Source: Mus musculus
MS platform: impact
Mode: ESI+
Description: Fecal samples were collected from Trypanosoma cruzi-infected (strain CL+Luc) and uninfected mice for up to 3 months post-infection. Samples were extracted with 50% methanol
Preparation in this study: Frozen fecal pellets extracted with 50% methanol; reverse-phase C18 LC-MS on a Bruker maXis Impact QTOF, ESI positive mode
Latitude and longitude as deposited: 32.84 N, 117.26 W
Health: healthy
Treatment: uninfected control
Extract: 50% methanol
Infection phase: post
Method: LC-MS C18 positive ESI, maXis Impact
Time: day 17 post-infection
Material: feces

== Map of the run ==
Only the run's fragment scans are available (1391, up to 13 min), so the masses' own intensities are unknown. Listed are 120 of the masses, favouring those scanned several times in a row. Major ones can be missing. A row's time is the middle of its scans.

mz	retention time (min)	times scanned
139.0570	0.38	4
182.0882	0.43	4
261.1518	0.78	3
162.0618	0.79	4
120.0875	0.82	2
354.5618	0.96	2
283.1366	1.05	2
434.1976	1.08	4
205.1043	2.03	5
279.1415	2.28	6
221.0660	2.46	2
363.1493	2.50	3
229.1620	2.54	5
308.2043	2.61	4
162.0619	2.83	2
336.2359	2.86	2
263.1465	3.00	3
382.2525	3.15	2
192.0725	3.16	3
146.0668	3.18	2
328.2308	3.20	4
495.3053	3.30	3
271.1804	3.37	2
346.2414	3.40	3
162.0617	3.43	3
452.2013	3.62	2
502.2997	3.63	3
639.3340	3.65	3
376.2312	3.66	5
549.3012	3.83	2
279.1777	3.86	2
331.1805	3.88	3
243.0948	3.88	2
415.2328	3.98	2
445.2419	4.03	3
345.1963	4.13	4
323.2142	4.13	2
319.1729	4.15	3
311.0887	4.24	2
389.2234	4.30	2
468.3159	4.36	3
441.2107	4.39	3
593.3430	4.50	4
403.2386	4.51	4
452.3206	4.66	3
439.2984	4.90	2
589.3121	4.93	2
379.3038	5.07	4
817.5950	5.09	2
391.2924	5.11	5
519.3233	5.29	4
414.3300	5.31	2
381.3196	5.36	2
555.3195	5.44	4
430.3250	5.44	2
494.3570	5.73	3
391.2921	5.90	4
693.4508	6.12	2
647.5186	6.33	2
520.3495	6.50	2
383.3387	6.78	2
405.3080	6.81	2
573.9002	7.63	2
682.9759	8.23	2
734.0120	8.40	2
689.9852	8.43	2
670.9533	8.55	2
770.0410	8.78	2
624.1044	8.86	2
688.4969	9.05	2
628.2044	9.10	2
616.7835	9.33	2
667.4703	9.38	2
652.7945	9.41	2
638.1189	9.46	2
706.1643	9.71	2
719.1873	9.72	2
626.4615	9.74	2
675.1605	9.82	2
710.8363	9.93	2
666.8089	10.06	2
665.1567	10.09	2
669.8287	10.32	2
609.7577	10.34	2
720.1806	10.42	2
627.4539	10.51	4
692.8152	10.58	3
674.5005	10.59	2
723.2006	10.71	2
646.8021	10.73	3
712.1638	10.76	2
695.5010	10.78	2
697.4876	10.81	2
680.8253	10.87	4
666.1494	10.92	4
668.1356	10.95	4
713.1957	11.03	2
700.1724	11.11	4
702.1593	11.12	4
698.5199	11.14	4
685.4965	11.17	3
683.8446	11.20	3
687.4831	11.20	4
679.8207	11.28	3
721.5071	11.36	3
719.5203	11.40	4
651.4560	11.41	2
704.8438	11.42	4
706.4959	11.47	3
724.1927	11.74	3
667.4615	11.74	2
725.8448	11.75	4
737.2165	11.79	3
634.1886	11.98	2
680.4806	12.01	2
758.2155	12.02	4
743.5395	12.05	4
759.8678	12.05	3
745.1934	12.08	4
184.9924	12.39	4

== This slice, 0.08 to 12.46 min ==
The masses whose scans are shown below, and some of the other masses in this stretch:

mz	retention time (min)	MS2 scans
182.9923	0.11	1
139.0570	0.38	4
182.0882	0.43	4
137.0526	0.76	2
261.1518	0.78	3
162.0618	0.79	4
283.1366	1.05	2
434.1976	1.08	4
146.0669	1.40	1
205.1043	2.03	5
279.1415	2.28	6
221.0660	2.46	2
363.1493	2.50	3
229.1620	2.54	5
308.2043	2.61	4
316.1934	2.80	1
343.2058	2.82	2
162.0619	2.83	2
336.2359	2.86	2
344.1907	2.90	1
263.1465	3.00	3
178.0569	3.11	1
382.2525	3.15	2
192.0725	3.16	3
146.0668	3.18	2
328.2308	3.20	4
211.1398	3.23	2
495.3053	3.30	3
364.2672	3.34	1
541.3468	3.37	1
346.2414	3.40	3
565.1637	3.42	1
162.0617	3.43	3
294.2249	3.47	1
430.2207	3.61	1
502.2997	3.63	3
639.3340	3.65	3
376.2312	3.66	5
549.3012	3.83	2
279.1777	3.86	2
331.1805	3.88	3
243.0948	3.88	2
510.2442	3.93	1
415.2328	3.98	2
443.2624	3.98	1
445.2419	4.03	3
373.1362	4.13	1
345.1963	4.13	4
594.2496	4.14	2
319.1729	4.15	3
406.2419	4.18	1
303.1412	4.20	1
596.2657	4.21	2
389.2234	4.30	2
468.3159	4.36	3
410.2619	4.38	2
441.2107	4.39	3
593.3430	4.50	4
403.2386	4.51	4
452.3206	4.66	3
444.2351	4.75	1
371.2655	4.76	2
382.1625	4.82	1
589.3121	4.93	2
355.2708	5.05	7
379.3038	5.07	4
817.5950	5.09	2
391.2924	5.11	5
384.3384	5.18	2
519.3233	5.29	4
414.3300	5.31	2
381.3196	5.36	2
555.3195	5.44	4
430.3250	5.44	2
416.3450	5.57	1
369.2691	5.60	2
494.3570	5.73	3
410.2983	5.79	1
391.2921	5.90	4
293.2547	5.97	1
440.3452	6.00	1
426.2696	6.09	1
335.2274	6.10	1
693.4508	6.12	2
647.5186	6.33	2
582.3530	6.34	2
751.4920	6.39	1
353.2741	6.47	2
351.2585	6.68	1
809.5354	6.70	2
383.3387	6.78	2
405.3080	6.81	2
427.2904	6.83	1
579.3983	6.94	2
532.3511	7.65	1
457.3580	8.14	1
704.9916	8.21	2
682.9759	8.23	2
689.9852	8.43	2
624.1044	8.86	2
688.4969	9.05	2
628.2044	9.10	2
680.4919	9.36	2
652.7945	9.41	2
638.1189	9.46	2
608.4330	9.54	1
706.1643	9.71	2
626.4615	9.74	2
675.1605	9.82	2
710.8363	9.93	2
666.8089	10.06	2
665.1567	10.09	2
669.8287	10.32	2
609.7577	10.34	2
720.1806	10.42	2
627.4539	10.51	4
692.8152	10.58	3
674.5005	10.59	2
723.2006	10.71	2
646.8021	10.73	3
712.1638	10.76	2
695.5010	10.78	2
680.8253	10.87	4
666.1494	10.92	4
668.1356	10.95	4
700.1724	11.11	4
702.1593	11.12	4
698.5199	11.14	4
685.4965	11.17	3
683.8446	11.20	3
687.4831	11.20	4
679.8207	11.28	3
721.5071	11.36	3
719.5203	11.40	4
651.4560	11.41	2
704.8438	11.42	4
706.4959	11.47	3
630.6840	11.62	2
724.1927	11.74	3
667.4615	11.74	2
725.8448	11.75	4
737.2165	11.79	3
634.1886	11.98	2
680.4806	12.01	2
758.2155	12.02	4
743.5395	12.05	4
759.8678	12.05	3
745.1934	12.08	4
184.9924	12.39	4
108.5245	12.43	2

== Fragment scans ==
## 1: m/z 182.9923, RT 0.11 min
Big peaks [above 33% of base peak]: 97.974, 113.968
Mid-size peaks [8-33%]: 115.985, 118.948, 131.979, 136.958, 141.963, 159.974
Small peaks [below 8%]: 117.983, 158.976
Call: Reads as inorganic or metal-containing ion. Confidence 0.80.

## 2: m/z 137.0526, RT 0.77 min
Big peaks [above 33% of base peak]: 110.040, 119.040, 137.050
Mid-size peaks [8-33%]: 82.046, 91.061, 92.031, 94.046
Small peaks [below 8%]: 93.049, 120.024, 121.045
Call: Losses from the precursor: HNCO to 94.046, CH3NO to 92.031. Formula: undetermined. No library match.

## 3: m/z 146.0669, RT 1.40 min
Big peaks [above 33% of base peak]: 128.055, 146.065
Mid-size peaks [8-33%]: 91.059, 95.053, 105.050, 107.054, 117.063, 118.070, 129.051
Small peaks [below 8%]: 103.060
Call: Ion C6H12NOS+, likely [M+H]+ of C6H11NOS; structure open. Confidence 0.86.
Peaks: m/z 91.059 C4H11S+ (loss of C2HNO); m/z 107.054 C4H11OS+ (loss of C2HN); m/z 118.070 C5H12NS+ (loss of CO); m/z 128.055 C6H10NS+ (loss of H2O); m/z 146.065 C6H12NOS+ (precursor)

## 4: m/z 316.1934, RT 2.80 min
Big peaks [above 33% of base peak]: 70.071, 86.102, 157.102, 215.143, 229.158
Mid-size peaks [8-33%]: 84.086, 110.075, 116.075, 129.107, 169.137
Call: Formula: undetermined. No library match.

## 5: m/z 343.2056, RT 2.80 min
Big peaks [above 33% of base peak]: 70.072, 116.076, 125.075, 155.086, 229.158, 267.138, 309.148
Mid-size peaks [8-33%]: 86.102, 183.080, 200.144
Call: Likely calcium adduct ion: CaC16H33NO4+. Confidence 0.52.

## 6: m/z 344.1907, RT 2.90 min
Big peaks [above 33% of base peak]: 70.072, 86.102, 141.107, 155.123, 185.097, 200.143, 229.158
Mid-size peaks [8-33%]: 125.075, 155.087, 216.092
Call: By mass alone: 155.087 C12H11+. Formula: undetermined. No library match.

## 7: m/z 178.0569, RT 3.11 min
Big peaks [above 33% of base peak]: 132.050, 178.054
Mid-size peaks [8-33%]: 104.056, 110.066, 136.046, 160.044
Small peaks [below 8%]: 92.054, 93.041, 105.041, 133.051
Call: Ion C6H12NO3S+, likely [M+H]+ of C6H11NO3S; structure open. Confidence 0.86.
Peaks: m/z 92.054 C3H10NS+ (loss of C3H2O3); m/z 132.050 C5H10NOS+ (loss of CH2O2); m/z 160.044 C6H10NO2S+ (loss of H2O); m/z 178.054 C6H12NO3S+ (precursor)

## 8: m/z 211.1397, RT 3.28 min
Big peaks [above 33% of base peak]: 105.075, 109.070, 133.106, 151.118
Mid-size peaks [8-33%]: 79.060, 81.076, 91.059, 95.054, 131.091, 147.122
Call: Losses from the precursor: C2H4O2 to 151.118. Formula: undetermined. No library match.

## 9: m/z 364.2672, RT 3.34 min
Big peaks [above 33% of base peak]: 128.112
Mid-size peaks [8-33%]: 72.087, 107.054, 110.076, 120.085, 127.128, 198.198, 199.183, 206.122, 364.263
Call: Formula: undetermined. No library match.

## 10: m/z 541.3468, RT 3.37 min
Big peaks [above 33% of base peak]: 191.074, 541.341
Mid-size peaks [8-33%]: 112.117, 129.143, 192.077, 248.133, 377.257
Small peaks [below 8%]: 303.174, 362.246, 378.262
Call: Ion C30H45N4O5+, likely [M+H]+ of C30H44N4O5; structure open. Confidence 0.85.
Peaks: m/z 362.246 C20H32N3O3+; m/z 377.257 C20H33N4O3+; m/z 541.341 C30H45N4O5+ (precursor)

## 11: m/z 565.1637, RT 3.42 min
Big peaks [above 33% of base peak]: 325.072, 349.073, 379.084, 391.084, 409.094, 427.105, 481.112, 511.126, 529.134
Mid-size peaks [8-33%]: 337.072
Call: Ion formula probably C26H29O14+. A better scan would help confirm this. Confidence 0.61.
Peaks: m/z 325.072 C18H13O6+; m/z 337.072 C19H13O6+; m/z 427.105 C22H19O9+; m/z 481.112 C25H21O10+; m/z 511.126 C26H23O11+ (loss of 3 H2O); m/z 529.134 C26H25O12+ (loss of 2 H2O)

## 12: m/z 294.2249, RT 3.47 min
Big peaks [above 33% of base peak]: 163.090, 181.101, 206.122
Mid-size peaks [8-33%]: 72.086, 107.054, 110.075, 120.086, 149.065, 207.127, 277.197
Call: Tentative formulas, best first: C13H32N3O2S+ 0.29. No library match.

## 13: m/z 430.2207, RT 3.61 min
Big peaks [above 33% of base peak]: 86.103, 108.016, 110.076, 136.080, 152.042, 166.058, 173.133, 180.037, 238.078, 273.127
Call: Formula: undetermined. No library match.

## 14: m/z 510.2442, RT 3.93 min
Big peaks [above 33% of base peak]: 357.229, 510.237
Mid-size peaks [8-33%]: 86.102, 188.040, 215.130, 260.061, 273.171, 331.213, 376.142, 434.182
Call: Formula: undetermined. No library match.

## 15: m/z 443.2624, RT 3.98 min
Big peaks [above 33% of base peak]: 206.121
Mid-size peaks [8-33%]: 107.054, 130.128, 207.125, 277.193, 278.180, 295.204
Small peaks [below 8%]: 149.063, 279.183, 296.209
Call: Tentative formulas, best first: C22H39N2O5S+ 0.08. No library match.

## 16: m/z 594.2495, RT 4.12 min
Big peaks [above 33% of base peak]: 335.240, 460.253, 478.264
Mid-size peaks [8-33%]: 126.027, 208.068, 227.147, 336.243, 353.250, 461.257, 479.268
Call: Ion C26H44NO10S2+, likely [M+H]+ of C26H43NO10S2; structure open. Confidence 0.84. Likely class: Steroids and steroid derivatives.
Peaks: m/z 227.147 C13H23OS+; m/z 460.253 C22H38NO9+

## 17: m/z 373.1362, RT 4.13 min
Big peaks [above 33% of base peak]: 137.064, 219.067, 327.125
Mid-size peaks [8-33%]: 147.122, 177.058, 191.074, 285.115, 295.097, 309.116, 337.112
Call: Likely calcium adduct ion: CaC12H29O10+. Confidence 0.51.

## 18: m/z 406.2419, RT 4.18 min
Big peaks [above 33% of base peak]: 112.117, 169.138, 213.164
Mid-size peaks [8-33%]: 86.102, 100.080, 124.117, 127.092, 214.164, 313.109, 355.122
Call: Ion formula probably C17H37NNaO8+. Another ion of the same compound would help confirm this. Much of the strong signal is not assigned to this ion.

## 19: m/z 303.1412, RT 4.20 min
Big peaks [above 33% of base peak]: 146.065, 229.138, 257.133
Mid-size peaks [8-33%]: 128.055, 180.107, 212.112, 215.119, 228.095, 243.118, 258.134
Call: Ion formula probably C13H23N2O4S+. A better scan would help confirm this. Confidence 0.64.
Peaks: m/z 128.055 C6H10NS+; m/z 146.065 C6H12NOS+; m/z 180.107 C7H18NO2S+; m/z 212.112 C11H18NOS+ (loss of C2H5NO3); m/z 215.119 C13H15N2O+; m/z 229.138 C11H21N2OS+ (loss of C2H2O3); m/z 243.118 C11H19N2O2S+ (loss of C2H4O2); m/z 257.133 C12H21N2O2S+ (loss of CH2O2)

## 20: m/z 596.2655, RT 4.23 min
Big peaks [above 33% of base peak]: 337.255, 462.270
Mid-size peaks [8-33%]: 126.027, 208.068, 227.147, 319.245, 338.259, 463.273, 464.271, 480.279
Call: Tentatively 3-Sulfocholyltaurine, CC(CCC(=O)NCCS(=O)(=O)O)C1CCC2C3C(O)CC4CC(OS(=O)(=O)O)CCC4(C)C3CC(O)C12C or a related isomer (C26H45NO10S2, [M+H]+). Confidence 0.53. Likely class: Steroids and steroid derivatives.
Ranked candidates for C26H45NO10S2 [M+H]+: 3-Sulfocholyltaurine, CC(CCC(=O)NCCS(=O)(=O)O)C1CCC2C3C(O)CC4CC(OS(=O)(=O)O)CCC4(C)C3CC(O)C12C 40%; CC(CCC(=O)NCCS(=O)(=O)O)C1CCC2C3C(OS(=O)(=O)O)CC4CC(O)CCC4(C)C3CC(O)C12C 13%; CC(CCC(=O)NCCS(=O)(=O)O)C1CCC2C3C(OS(=O)(=O)O)C(O)C4CC(O)CCC4(C)C3CCC12C 6%; not listed 41%
Peaks: m/z 227.147 C13H23OS+

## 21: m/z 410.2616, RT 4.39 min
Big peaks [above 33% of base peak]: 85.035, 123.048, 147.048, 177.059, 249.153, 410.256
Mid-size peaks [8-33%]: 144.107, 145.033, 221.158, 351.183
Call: Tentative formulas, best first: C19H40NO6S+ 0.14. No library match.

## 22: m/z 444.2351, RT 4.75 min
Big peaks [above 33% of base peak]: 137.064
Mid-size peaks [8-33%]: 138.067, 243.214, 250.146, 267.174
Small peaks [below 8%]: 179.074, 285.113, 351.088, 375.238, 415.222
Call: Tentative formulas, best first: C24H34N3O3S+ 0.10. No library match.

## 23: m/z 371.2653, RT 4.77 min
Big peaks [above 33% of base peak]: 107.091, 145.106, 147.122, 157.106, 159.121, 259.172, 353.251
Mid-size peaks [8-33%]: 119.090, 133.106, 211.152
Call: Tentative formulas, best first: C21H39O3S+ 0.13. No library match.

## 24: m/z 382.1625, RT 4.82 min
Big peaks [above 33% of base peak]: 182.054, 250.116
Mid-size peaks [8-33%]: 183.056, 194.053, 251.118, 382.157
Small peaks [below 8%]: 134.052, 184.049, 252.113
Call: Tentative formulas, best first: C17H24N3O7+ 0.22. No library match.

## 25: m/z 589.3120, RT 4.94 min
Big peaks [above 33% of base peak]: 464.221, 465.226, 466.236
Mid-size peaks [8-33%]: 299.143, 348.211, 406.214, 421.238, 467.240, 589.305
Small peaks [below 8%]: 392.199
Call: Ion C33H41N4O6+, likely [M+H]+ of C33H40N4O6; structure open. Confidence 0.86. Likely class: Tetrapyrroles and derivatives.
Ranked candidates for C33H40N4O6 [M+H]+: CC=C1C(=CC2=NC(=Cc3[nH]c(CC4NC(=O)C(CC)=C4C)c(C)c3CCC(=O)O)C(CCC(=O)O)=C2C)NC(=O)C1C (in silico) 13%; not listed 87%
Peaks: m/z 348.211 C22H26N3O+; m/z 392.199 C23H26N3O3+; m/z 406.214 C24H28N3O3+; m/z 465.226 C28H33O6+; m/z 589.305 C33H41N4O6+ (precursor)

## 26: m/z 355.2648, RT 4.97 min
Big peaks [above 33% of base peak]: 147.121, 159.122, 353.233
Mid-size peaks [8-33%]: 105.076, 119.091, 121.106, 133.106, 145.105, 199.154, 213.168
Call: Formula: undetermined. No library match.

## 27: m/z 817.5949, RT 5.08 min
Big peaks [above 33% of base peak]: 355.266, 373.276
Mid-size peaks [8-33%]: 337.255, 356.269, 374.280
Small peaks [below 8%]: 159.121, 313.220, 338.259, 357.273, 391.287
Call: Ion formula probably C48H81O10+. A better scan would help confirm this. Confidence 0.82.
Peaks: m/z 337.255 C24H33O+; m/z 355.266 C24H35O2+; m/z 373.276 C24H37O3+

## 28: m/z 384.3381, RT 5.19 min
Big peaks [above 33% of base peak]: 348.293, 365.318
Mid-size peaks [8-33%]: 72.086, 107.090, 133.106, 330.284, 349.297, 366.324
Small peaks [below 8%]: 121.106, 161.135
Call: Formula: undetermined. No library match.

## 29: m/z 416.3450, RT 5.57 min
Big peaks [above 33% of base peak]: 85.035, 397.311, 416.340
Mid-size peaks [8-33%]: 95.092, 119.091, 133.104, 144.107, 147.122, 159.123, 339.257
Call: Formula: undetermined. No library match.

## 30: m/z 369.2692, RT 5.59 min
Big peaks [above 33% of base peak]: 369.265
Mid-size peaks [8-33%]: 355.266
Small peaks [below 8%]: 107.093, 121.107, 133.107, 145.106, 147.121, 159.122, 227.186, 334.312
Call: Ion formula probably C21H37O5+. A better scan would help confirm this.

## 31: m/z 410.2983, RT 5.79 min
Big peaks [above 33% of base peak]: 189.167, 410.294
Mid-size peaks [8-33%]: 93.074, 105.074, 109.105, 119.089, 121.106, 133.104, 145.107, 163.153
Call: Formula: undetermined. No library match.

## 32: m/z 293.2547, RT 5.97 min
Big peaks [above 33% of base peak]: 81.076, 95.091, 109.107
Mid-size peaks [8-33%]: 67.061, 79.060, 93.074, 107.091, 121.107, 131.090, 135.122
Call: Formula: undetermined. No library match.

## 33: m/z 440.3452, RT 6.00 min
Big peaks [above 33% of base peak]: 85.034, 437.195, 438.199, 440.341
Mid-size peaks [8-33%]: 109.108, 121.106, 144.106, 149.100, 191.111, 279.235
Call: Formula: undetermined. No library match.

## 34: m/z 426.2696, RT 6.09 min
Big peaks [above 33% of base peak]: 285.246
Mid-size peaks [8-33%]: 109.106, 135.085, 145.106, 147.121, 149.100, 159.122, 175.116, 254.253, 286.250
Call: Ion formula probably C23H40NO4S+. Confidence 0.52.
Peaks: m/z 135.085 C6H15OS+; m/z 145.106 C8H17S+; m/z 147.121 C8H19S+; m/z 149.100 C7H17OS+; m/z 159.122 C9H19S+; m/z 175.116 C9H19OS+

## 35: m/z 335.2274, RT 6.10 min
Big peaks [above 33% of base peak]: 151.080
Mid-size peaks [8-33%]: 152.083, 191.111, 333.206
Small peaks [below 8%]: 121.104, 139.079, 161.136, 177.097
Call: Tentative formulas, best first: C17H35O4S+ 0.20. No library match.

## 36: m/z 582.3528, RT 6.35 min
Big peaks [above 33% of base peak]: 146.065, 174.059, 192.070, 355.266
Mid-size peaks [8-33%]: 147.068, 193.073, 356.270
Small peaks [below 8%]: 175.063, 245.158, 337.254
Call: Ion formula probably C30H50N3O6S+. The selected precursor is its M+2 isotope peak. Confidence 0.51.

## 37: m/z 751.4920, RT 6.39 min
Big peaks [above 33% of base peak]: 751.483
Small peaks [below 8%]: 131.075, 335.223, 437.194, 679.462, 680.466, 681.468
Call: Ion formula probably C36H72NaO14+. Another ion of the same compound would help confirm this. Confidence 0.69.

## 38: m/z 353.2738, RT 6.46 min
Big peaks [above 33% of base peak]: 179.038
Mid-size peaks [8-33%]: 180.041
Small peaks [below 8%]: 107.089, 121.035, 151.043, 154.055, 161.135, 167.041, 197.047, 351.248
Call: Ion formula probably C21H37O4+. A better scan would help confirm this. Much of the strong signal is not assigned to this ion.

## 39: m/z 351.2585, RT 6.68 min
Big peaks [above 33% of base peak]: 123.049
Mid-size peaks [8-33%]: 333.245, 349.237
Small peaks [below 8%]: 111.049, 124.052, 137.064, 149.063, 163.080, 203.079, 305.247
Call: Tentative formulas, best first: C18H39O4S+ 0.33. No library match.

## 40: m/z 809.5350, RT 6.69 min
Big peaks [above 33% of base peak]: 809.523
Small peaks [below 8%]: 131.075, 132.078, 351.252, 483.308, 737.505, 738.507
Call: Ion formula probably C39H78NaO15+. Another ion of the same compound would help confirm this.

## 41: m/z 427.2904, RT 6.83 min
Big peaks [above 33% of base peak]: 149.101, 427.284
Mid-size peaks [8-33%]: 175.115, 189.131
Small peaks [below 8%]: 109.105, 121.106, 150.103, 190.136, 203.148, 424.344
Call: Tentative formulas, best first: C24H43O4S+ 0.17. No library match.

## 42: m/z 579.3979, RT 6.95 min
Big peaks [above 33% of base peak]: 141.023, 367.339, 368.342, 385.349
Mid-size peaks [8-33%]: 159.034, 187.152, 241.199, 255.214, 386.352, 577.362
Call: Ion formula probably C33H55O8+. Confidence 0.90. Likely class: Steroids and steroid derivatives. A better scan would help confirm this.
Peaks: m/z 241.199 C18H25+; m/z 255.214 C19H27+; m/z 367.339 C27H43+; m/z 385.349 C27H45O+

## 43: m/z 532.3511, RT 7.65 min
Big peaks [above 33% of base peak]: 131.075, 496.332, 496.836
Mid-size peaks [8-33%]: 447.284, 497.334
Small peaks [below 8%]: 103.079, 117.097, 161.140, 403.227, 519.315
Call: Losses from the precursor: 2 H2O to 496.332. By mass alone: 161.140 C6H17N4O+. Formula: undetermined. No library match.

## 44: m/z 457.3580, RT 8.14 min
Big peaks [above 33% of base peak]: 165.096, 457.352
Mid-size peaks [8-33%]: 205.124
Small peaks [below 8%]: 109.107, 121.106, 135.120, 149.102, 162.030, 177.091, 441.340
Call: Ion formula probably C26H49O6+. A better scan would help confirm this.

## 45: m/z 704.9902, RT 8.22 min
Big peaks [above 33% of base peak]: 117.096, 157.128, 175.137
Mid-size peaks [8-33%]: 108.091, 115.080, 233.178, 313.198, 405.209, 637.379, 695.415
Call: Tentative formulas, best first: C19H22BrF3KN4O14+ 1.00. If right, neutral C19H22BrF3N4O14, [M+K]+. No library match.

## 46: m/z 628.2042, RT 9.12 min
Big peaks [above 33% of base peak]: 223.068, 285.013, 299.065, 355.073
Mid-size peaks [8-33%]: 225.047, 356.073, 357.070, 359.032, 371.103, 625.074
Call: Reads as siloxane background ion. A better scan would help confirm this. Confidence 0.93.

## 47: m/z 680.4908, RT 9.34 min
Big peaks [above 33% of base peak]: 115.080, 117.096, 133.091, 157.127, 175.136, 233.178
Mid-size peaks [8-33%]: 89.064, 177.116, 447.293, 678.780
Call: Formula: undetermined. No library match.

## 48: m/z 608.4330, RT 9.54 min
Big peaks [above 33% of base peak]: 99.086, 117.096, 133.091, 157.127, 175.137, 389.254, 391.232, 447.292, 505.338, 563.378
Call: Losses from the precursor: C2H7N to 563.378. Formula: undetermined. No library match.

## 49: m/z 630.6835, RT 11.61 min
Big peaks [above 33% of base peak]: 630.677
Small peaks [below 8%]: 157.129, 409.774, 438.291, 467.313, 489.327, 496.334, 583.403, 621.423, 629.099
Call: Reads as inorganic or metal-containing ion. A better scan would help confirm this. Confidence 0.61.

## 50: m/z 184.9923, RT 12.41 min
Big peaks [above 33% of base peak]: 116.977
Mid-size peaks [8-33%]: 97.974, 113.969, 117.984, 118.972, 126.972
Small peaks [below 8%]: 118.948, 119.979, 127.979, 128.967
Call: Reads as inorganic or metal-containing ion. Confidence 0.80.

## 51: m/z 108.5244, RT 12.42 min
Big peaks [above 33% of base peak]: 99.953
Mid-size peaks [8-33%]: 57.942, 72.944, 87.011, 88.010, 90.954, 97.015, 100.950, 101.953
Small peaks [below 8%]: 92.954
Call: Reads as inorganic or metal-containing ion. Confidence 0.80.

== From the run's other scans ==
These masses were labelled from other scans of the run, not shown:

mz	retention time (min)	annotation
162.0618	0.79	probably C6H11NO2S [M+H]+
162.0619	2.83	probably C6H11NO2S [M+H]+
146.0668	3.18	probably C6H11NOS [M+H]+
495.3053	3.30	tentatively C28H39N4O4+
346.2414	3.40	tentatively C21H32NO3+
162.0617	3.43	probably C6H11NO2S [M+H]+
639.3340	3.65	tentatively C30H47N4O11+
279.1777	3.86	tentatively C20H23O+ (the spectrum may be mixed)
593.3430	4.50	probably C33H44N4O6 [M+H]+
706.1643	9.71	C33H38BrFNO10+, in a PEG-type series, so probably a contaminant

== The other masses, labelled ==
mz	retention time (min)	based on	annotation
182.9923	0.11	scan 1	probably an inorganic or metal-containing ion
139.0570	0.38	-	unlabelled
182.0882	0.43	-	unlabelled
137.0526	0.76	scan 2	unlabelled
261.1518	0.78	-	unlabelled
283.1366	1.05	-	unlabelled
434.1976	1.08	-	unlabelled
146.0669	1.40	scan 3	probably C6H11NOS [M+H]+
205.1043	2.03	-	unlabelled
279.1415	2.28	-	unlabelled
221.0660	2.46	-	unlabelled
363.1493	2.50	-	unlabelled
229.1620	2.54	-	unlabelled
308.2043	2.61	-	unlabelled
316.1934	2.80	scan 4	unlabelled
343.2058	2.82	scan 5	probably a calcium adduct ion
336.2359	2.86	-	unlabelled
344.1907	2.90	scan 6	unlabelled
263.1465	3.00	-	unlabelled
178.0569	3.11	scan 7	probably C6H11NO3S [M+H]+
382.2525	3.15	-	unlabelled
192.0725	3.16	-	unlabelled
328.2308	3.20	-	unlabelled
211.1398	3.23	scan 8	unlabelled
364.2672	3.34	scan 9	unlabelled
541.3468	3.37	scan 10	probably C30H44N4O5 [M+H]+
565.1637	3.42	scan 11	tentatively C26H29O14+
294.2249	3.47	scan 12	unlabelled
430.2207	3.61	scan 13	unlabelled
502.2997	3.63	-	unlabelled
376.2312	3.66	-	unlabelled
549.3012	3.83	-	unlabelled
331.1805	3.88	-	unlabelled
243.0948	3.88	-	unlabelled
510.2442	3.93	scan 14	unlabelled
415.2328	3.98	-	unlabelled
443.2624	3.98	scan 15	unlabelled
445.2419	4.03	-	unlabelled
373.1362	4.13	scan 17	probably a calcium adduct ion
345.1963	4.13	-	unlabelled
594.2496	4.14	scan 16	probably C26H43NO10S2 [M+H]+
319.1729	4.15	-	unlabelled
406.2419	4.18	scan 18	tentatively C17H37NNaO8+ (the spectrum may be mixed)
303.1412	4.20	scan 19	tentatively C13H23N2O4S+
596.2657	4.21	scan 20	tentatively 3-Sulfocholyltaurine or an isomer, C26H45NO10S2 [M+H]+
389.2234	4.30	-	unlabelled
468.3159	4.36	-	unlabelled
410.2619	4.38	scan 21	unlabelled
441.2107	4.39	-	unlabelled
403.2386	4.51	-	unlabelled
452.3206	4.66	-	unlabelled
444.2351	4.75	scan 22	unlabelled
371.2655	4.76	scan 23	unlabelled
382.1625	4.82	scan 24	unlabelled
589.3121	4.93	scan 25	probably C33H40N4O6 [M+H]+
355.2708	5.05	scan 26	unlabelled
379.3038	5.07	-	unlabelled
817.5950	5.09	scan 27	tentatively C48H81O10+
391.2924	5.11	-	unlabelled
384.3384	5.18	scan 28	unlabelled
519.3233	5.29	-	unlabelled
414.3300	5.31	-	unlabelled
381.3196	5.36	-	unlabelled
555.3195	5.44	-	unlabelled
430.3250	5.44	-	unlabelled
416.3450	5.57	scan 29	unlabelled
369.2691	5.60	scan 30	tentatively C21H37O5+
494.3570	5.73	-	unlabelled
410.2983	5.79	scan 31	unlabelled
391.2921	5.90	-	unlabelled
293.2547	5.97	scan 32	unlabelled
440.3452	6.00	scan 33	unlabelled
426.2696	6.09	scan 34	tentatively C23H40NO4S+
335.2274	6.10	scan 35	unlabelled
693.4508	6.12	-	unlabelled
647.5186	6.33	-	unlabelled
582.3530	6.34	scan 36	perhaps an isotope peak of C30H50N3O6S+
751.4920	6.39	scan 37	tentatively C36H72NaO14+
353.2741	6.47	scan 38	tentatively C21H37O4+ (the spectrum may be mixed)
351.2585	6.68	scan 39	unlabelled
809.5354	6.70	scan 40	tentatively C39H78NaO15+
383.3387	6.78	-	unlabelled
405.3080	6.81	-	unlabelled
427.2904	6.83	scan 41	unlabelled
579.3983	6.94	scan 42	tentatively C33H55O8+
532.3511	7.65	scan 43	unlabelled
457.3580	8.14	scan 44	tentatively C26H49O6+
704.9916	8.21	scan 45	unlabelled
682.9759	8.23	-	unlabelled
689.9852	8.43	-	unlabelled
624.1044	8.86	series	likely a PEG-type polymer or detergent, one of a series with steps of C2H4O
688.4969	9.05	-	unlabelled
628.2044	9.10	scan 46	probably a siloxane background ion
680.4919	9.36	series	likely a PEG-type polymer or detergent, one of a series with steps of C2H4O
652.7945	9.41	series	likely a PEG-type polymer or detergent, one of a series with steps of C2H4O
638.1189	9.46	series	likely a PEG-type polymer or detergent, one of a series with steps of C2H4O
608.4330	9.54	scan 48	unlabelled
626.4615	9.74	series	likely a PEG-type polymer or detergent, one of a series with steps of C2H4O
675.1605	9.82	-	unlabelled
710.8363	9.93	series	likely a PEG-type polymer or detergent, one of a series with steps of C2H4O
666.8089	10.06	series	likely a PEG-type polymer or detergent, one of a series with steps of C2H4O
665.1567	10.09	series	likely a PEG-type polymer or detergent, one of a series with steps of C2H4O
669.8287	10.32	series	likely a PEG-type polymer or detergent, one of a series with steps of C2H4O
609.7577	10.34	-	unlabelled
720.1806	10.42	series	likely a PEG-type polymer or detergent, one of a series with steps of C2H4O
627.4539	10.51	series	likely a PEG-type polymer or detergent, one of a series with steps of C2H4O
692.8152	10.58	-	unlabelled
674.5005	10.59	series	likely a PEG-type polymer or detergent, one of a series with steps of C2H4O
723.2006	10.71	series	likely a PEG-type polymer or detergent, one of a series with steps of C2H4O
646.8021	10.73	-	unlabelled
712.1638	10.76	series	likely a PEG-type polymer or detergent, one of a series with steps of C2H4O
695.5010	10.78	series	likely a PEG-type polymer or detergent, one of a series with steps of C2H4O
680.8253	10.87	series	likely a PEG-type polymer or detergent, one of a series with steps of C2H4O
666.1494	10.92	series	likely a PEG-type polymer or detergent, one of a series with steps of C2H4O
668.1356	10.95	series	likely a PEG-type polymer or detergent, one of a series with steps of C2H4O
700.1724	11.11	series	likely a PEG-type polymer or detergent, one of a series with steps of C2H4O
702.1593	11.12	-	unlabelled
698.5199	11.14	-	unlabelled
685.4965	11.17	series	likely a PEG-type polymer or detergent, one of a series with steps of C2H4O
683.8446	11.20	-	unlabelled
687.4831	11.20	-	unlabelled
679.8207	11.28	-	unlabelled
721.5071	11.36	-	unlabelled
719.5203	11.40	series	likely a PEG-type polymer or detergent, one of a series with steps of C2H4O
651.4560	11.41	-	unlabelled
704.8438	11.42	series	likely a PEG-type polymer or detergent, one of a series with steps of C2H4O
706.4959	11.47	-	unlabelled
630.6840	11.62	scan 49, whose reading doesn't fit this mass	unlabelled
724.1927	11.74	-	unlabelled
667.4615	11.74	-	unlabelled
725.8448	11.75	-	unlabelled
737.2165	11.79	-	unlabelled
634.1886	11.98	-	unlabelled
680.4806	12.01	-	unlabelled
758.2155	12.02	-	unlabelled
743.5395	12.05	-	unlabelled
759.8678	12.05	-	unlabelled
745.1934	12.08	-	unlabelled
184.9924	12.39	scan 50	probably an inorganic or metal-containing ion
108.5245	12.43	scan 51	probably an inorganic or metal-containing ion